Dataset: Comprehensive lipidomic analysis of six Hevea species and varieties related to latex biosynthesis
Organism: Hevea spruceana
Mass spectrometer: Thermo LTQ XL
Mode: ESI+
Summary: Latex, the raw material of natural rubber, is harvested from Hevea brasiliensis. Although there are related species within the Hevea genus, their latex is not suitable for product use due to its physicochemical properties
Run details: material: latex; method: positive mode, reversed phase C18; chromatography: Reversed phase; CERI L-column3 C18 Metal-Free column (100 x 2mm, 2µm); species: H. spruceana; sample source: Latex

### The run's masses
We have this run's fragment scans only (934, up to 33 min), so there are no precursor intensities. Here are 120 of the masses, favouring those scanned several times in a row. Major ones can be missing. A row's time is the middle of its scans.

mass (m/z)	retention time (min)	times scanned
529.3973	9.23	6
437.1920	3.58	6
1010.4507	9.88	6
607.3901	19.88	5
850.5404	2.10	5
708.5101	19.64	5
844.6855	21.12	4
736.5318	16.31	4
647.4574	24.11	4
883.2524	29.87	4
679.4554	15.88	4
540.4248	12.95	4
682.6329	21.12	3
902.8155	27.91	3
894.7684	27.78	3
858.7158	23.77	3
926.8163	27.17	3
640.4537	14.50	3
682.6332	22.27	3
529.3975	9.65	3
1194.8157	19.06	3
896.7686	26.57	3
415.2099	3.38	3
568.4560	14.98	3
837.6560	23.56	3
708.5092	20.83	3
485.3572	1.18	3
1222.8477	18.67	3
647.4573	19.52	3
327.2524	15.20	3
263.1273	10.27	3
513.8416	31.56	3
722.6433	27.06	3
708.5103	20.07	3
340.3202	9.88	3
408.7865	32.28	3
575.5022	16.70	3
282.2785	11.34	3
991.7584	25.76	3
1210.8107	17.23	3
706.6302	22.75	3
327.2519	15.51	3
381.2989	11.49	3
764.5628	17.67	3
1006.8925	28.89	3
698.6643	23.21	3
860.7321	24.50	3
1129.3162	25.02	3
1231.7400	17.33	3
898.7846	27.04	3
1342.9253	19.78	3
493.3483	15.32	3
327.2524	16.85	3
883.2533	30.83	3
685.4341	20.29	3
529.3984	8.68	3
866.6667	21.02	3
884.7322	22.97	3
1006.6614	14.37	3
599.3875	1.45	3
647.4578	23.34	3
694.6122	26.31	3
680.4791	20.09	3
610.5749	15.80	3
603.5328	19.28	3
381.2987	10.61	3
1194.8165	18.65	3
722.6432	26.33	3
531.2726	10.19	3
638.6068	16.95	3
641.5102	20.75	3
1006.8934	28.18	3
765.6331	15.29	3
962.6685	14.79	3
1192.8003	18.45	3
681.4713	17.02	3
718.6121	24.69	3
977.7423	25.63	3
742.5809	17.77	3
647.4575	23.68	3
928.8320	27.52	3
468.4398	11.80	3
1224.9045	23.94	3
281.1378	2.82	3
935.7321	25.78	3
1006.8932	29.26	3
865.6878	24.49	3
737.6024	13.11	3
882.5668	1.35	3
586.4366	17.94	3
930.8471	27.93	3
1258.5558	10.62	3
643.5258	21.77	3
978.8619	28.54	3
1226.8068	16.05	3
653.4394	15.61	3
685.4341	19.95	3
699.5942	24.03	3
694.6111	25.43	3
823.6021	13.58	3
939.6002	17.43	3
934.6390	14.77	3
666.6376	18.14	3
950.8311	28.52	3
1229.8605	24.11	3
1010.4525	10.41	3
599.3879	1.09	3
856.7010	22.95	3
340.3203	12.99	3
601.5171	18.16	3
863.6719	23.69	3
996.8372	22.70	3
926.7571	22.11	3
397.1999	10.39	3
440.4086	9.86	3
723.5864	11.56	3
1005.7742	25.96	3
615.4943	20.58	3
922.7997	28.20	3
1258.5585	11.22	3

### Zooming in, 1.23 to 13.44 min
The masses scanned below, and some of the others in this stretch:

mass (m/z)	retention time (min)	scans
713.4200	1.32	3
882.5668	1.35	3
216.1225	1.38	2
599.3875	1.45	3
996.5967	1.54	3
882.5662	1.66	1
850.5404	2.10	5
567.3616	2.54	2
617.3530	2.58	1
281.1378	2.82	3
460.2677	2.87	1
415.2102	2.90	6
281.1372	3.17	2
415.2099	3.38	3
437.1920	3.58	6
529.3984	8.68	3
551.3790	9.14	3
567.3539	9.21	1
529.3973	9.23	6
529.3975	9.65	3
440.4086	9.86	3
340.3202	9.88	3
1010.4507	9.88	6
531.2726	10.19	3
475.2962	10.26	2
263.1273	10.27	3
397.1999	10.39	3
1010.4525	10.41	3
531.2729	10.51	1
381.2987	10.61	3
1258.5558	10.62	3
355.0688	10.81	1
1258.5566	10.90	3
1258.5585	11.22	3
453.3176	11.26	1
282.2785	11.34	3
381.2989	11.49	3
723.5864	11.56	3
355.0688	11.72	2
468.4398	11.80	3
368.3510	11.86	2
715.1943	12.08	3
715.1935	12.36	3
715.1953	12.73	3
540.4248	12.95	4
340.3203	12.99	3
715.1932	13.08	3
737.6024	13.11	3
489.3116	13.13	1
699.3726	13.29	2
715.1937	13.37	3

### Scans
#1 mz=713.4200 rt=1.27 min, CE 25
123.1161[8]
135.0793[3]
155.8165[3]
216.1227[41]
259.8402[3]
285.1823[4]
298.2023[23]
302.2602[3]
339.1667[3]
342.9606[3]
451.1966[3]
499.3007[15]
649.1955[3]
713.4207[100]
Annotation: Unassigned.

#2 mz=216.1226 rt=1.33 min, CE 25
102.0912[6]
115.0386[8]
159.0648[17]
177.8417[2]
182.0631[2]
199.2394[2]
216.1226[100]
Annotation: Ion formula C10H18NO4+; adduct and structure open. (p = 0.98).
Annotated peaks:
  216.1226 precursor
  159.0648 C7H11O4+ (C3H7N lost)
  115.0386 C5H7O3+
  102.0912 C5H12NO+

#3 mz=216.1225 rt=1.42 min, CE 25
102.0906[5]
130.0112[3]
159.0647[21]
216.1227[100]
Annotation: Best ion formula, uncertain: C10H18NO4+. (p = 0.80).
Annotated peaks:
  216.1227 precursor
  159.0647 C7H11O4+ (C3H7N lost)
  102.0906 C5H12NO+

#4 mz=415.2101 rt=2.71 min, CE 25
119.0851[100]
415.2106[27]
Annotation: Best ion formula, uncertain: C24H31O6+. (p = 0.51).
Annotated peaks:
  415.2106 precursor
  119.0851 C9H11+

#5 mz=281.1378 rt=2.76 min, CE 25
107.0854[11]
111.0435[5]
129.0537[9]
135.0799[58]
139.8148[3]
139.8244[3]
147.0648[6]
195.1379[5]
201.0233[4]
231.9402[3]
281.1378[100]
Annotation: Ion formula C15H21O5+; adduct and structure open. (p = 0.99).
Structure candidates for C15H22O6 [M+H-H2O]+, most likely first:
  Cc1ccc(C2OC(CO)C(O)C(C(O)CO)O2)cc1C, p=0.10
  Cc1ccc(C2OCC(O)C(C(O)C(O)CO)O2)cc1C, p=0.05
  other, p=0.85
Annotated peaks:
  281.1378 precursor
  195.1379 C12H19O2+ (C3H2O3 lost)
  147.0648 C6H11O4+
  135.0799 C9H11O+
  129.0537 C6H9O3+
  111.0435 C6H7O2+
  107.0854 C8H11+

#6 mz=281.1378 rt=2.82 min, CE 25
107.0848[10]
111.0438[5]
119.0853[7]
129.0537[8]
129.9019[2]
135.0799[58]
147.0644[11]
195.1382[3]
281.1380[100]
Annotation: Ion formula C15H21O5+; adduct and structure open. (p = 0.99).
Structure candidates for C15H22O6 [M+H-H2O]+, most likely first:
  Cc1ccc(C2OC(CO)C(O)C(C(O)CO)O2)cc1C, p=0.10
  Cc1ccc(C2OCC(O)C(C(O)C(O)CO)O2)cc1C, p=0.05
  other, p=0.85
Annotated peaks:
  281.1380 precursor
  147.0644 C6H11O4+
  135.0799 C9H11O+
  129.0537 C6H9O3+
  119.0853 C9H11+
  111.0438 C6H7O2+
  107.0848 C8H11+

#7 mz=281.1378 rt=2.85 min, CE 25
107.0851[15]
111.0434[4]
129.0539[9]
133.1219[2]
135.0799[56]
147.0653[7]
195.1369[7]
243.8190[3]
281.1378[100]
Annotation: Ion formula C15H21O5+; adduct and structure open. (p = 0.99).
Structure candidates for C15H22O6 [M+H-H2O]+, most likely first:
  Cc1ccc(C2OC(CO)C(O)C(C(O)CO)O2)cc1C, p=0.10
  Cc1ccc(C2OCC(O)C(C(O)C(O)CO)O2)cc1C, p=0.05
  other, p=0.85
Annotated peaks:
  281.1378 precursor
  195.1369 C12H19O2+ (C3H2O3 lost)
  147.0653 C6H11O4+
  135.0799 C9H11O+
  133.1219 C7H17O2+
  129.0539 C6H9O3+
  111.0434 C6H7O2+
  107.0851 C8H11+

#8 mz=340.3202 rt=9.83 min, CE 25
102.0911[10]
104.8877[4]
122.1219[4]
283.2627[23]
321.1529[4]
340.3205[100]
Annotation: Ion formula C21H42NO2+; adduct and structure open. (p = 0.97).
Annotated peaks:
  340.3205 precursor
  283.2627 C18H35O2+ (C3H7N lost)
  102.0911 C5H12NO+

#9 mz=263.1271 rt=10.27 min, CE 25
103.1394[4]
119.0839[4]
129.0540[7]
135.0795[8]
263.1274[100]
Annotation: Ion formula C15H19O4+; adduct and structure open. (p = 0.92).
Structure candidates for C15H18O4 [M+H]+, most likely first:
  prop-2-enyl (E)-4-methyl-3,11-dioxoundec-4-en-9-ynoate, C=CCOC(=O)CC(=O)C(C)=CCCCC#CC=O, p=0.14
  other, p=0.86
Annotated peaks:
  263.1274 precursor
  135.0795 C9H11O+
  129.0540 C6H9O3+

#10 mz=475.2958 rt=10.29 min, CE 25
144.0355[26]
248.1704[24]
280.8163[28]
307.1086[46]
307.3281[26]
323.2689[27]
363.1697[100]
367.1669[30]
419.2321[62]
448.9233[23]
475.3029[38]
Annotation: Best ion formula, uncertain: C28H44O4P+. (p = 0.69).
Structure candidates for C28H43O4P [M+H]+, most likely first:
  CC(C)(C)CC(C)(C)c1ccc(OP(=O)(O)Oc2ccc(C(C)(C)CC(C)(C)C)cc2)cc1, p=0.27
  bis(2,4-ditert-butylphenyl) hydrogen phosphate, CC(C)(C)c1ccc(OP(=O)(O)Oc2ccc(C(C)(C)C)cc2C(C)(C)C)c(C(C)(C)C)c1, p=0.08
  other, p=0.65
Annotated peaks:
  419.2321 C24H36O4P+ (C4H8 lost)
  363.1697 C20H28O4P+
  307.1086 C16H20O4P+

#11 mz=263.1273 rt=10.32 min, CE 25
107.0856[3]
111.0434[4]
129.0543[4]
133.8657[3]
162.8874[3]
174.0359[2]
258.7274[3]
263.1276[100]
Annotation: Ion formula C15H19O4+; adduct and structure open. (p = 0.94).
Structure candidates for C15H18O4 [M+H]+, most likely first:
  ethyl (E)-3-[(2S,4S)-2-phenyl-1,3-dioxan-4-yl]prop-2-enoate, CCOC(=O)C=CC1CCOC(c2ccccc2)O1, p=0.12
  CCOC(=O)C12COC(c3ccccc3)OCC1C2, p=0.04
  other, p=0.84
Annotated peaks:
  263.1276 precursor
  129.0543 C6H9O3+
  111.0434 C6H7O2+
  107.0856 C8H11+

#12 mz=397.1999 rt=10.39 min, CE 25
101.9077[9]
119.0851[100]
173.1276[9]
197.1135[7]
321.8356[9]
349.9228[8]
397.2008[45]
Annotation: Best ion formula, uncertain: C24H29O5+. This scan alone may not settle the call. (p = 0.80).
Annotated peaks:
  397.2008 precursor
  119.0851 C9H11+

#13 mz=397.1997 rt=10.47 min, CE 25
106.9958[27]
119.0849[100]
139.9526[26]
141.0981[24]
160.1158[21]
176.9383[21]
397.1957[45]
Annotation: Best ion formula, uncertain: C24H29O5+. This scan alone may not settle the call.

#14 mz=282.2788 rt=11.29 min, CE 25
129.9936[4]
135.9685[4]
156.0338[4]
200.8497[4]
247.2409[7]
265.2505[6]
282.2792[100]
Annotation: Ion formula C18H36NO+; adduct and structure open.

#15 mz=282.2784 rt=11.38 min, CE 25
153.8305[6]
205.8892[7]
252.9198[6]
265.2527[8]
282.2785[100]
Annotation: Ion formula C18H36NO+; adduct and structure open. This scan alone may not settle the call.

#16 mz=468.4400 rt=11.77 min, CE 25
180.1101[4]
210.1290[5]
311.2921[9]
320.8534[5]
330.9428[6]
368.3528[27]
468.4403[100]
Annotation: Best ion formula, uncertain: C29H58NO3+.

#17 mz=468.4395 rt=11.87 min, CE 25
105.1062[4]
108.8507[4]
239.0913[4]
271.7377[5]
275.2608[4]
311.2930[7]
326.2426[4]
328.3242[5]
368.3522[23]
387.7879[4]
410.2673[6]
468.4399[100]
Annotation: Best ion formula, uncertain: C29H58NO3+.

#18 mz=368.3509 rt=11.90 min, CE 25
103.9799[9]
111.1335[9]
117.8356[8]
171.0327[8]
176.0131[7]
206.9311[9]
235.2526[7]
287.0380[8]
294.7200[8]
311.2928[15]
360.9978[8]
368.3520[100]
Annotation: Best ion formula, uncertain: C23H46NO2+. Possibly formed in the source.

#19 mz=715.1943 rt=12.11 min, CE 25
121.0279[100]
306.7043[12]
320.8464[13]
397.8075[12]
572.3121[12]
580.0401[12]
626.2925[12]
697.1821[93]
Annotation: Neutral losses: H2O to 697.1821. Formula candidates: C45H31O9+, score 0.45.

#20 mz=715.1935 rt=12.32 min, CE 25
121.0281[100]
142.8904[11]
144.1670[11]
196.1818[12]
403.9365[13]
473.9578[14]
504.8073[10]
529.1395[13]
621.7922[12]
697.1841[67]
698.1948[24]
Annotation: Formula candidates: C45H31O9+, score 0.16.

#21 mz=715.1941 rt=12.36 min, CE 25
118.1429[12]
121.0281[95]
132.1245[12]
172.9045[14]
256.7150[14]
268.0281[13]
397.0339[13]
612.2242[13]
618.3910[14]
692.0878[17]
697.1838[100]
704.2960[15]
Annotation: Formula candidates: C28H40KN2O17+, score 0.67. Top candidate: [M+K]+ of C28H40N2O17. Under C28H40KN2O17+: fragments: 697.1838 C28H38KN2O16+, 612.2242 C28H38NO14+, 397.0339 C11H13N2O14+, 268.0281 C7H10NO10+, 121.0281 C7H5O2+.

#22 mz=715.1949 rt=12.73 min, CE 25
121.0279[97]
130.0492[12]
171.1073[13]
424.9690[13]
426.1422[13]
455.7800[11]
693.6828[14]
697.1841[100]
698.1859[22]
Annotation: Ion C31H37F2N2O13S+; neutral C31H36F2N2O13S, RDBE 14; structure open.
Annotated peaks:
  697.1841 C31H35F2N2O12S+ (H2O lost)
  426.1422 C13H29FNO11S+
  130.0492 C5H8NO3+

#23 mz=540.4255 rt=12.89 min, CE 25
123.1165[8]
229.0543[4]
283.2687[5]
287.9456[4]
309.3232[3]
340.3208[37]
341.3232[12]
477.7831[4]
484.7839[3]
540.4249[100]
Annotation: Best ion formula, uncertain: C31H58NO6+. This scan alone may not settle the call.

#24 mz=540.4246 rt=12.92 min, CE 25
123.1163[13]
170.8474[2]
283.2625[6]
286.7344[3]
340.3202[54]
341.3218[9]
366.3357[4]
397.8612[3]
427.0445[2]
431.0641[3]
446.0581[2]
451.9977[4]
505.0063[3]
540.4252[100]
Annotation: Likely formula C31H57NO6 ([M+H]+, ion C31H58NO6+). (p = 0.78). Class: Fatty Acyls.
Structure candidates for C31H57NO6 [M+H]+, most likely first:
  CCCCCCCCCCCCCCCC(=O)OCCN1C(C)(C)CC(OC(=O)CCC(=O)O)CC1(C)C (in silico), p=0.23
  other, p=0.77
Annotated peaks:
  540.4252 precursor
  366.3357 C23H44NO2+
  340.3202 C21H42NO2+
  283.2625 C18H35O2+
  123.1163 C9H15+

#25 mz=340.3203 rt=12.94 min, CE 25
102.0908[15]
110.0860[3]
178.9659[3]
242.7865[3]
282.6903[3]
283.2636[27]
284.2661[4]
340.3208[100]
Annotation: Ion formula C21H42NO2+; adduct and structure open. This scan alone may not settle the call.

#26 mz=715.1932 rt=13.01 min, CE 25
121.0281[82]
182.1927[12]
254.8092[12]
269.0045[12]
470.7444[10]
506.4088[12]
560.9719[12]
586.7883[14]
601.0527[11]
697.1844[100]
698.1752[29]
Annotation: No confident match or formula.

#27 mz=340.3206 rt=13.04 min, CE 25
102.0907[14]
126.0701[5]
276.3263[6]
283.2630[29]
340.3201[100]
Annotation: Ion formula C21H42NO2+; adduct and structure open.

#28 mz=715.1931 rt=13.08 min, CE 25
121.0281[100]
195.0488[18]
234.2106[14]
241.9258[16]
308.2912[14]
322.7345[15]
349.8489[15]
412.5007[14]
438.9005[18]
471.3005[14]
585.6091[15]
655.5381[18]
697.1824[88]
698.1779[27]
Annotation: No confident match or formula.

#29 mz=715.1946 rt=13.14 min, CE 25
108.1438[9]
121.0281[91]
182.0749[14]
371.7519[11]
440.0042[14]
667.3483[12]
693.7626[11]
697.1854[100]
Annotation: Formula only (level 4): C31H36F2N2O13S, [M+H]+.
Annotated peaks:
  697.1854 C31H35F2N2O12S+ (H2O lost)
  440.0042 C17H8F2NO11+

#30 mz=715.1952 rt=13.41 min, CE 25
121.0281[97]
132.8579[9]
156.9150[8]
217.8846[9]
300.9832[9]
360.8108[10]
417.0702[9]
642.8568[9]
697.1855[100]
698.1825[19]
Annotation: Formula candidates: C33H35N2O16+, score 0.27.

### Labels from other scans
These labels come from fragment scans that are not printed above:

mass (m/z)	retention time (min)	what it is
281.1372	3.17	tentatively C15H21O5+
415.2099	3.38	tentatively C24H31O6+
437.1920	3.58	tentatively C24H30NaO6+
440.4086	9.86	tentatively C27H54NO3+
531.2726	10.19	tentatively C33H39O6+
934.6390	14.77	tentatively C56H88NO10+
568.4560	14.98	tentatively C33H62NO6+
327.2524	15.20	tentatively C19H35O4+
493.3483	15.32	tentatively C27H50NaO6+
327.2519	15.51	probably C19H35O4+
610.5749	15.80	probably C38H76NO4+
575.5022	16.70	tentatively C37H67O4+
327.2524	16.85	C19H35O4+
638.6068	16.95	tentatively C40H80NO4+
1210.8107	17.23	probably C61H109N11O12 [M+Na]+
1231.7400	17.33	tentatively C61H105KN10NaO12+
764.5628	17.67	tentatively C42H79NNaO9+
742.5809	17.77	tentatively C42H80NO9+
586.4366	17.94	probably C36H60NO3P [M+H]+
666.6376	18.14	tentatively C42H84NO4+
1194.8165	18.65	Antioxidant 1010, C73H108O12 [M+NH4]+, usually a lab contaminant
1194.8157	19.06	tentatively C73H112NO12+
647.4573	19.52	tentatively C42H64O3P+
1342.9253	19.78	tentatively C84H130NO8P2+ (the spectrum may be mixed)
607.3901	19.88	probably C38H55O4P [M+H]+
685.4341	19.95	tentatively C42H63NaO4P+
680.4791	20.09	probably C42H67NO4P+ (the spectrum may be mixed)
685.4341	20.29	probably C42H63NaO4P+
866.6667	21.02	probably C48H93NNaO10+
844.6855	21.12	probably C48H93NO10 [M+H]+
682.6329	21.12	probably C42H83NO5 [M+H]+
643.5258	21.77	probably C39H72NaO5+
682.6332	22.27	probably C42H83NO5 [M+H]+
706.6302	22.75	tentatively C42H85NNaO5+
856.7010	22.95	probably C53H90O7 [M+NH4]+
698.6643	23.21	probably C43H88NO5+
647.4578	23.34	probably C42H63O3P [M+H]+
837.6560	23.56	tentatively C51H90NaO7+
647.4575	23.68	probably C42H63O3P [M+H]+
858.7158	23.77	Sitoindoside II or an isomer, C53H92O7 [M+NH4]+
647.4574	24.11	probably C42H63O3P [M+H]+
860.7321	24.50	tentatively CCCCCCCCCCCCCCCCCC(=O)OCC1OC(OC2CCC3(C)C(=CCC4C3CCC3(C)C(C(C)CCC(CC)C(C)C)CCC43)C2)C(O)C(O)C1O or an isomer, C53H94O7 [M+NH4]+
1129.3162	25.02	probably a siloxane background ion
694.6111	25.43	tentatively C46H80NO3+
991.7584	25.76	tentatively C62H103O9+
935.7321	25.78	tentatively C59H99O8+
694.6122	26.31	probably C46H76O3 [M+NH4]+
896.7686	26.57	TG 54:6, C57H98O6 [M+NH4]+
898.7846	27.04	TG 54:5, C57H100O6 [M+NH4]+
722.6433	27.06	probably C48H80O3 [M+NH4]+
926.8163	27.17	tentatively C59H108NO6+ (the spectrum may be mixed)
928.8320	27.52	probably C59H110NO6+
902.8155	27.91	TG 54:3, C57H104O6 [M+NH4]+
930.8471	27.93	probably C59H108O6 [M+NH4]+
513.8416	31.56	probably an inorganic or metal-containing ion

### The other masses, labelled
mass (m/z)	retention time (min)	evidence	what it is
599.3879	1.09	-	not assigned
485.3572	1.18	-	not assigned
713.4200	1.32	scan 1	not assigned
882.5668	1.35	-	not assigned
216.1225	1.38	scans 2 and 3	C10H18NO4+
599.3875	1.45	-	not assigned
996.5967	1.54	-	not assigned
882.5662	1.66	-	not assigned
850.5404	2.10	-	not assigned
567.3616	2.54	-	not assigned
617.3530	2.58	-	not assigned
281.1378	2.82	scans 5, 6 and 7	C15H21O5+
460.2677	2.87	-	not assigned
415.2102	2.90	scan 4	tentatively C24H31O6+
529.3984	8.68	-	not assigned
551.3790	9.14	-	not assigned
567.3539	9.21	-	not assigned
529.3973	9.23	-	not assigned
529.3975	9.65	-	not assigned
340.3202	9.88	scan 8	C21H42NO2+
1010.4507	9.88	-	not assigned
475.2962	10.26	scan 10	tentatively C28H44O4P+
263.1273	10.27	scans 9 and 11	C15H19O4+
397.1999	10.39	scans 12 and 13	tentatively C24H29O5+
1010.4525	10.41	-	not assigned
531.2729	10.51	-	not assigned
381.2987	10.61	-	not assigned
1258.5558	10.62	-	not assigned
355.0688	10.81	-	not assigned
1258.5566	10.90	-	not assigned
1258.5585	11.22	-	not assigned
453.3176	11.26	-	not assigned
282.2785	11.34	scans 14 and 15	probably C18H36NO+
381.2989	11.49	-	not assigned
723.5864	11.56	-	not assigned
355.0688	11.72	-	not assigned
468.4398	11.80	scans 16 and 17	tentatively C29H58NO3+
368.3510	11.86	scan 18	tentatively C23H46NO2+
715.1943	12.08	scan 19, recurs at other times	not assigned (perhaps background, or a peak's tail)
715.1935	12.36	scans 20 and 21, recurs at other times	not assigned (perhaps background, or a peak's tail)
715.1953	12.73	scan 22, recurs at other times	C31H37F2N2O13S+ (perhaps background, or a peak's tail)
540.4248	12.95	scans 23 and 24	probably C31H57NO6 [M+H]+
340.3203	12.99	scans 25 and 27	probably C21H42NO2+
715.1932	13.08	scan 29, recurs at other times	probably C31H36F2N2O13S [M+H]+ (perhaps background, or a peak's tail)
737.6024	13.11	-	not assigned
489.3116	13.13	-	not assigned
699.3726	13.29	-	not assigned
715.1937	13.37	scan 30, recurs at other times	not assigned (perhaps background, or a peak's tail)
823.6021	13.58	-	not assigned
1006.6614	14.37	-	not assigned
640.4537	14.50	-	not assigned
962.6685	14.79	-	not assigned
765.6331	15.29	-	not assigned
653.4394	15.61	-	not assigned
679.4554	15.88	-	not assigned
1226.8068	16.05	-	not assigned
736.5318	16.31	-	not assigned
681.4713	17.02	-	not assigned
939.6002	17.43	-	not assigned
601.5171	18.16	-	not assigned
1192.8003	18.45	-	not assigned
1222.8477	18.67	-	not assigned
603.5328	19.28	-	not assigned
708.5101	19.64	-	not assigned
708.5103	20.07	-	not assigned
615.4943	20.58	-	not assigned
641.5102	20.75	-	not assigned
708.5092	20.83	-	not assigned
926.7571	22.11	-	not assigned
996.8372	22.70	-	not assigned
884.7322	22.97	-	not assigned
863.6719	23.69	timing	probably [M+Na]+ of the molecule that gives 858.7158 (Sitoindoside II or an isomer)
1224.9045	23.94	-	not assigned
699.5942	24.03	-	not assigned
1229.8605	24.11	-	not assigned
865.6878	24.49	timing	probably [M+Na]+ of the molecule that gives 860.7321 (C53H94O7)
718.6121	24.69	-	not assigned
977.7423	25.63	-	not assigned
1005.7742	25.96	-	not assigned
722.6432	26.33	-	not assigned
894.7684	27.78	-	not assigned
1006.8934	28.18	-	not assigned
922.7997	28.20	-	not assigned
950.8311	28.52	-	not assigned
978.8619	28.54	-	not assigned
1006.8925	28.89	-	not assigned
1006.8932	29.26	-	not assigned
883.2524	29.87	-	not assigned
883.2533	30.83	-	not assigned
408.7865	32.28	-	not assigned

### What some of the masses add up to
- At 23.77 min, 2 masses probably come from one molecule, Sitoindoside II or an isomer (C53H92O7): 858.7158 [M+NH4]+ and 863.6719 [M+Na]+.
- At 24.50 min, 2 masses probably come from one molecule, tentatively CCCCCCCCCCCCCCCCCC(=O)OCC1OC(OC2CCC3(C)C(=CCC4C3CCC3(C)C(C(C)CCC(CC)C(C)C)CCC43)C2)C(O)C(O)C1O or an isomer (C53H94O7): 860.7321 [M+NH4]+ and 865.6878 [M+Na]+.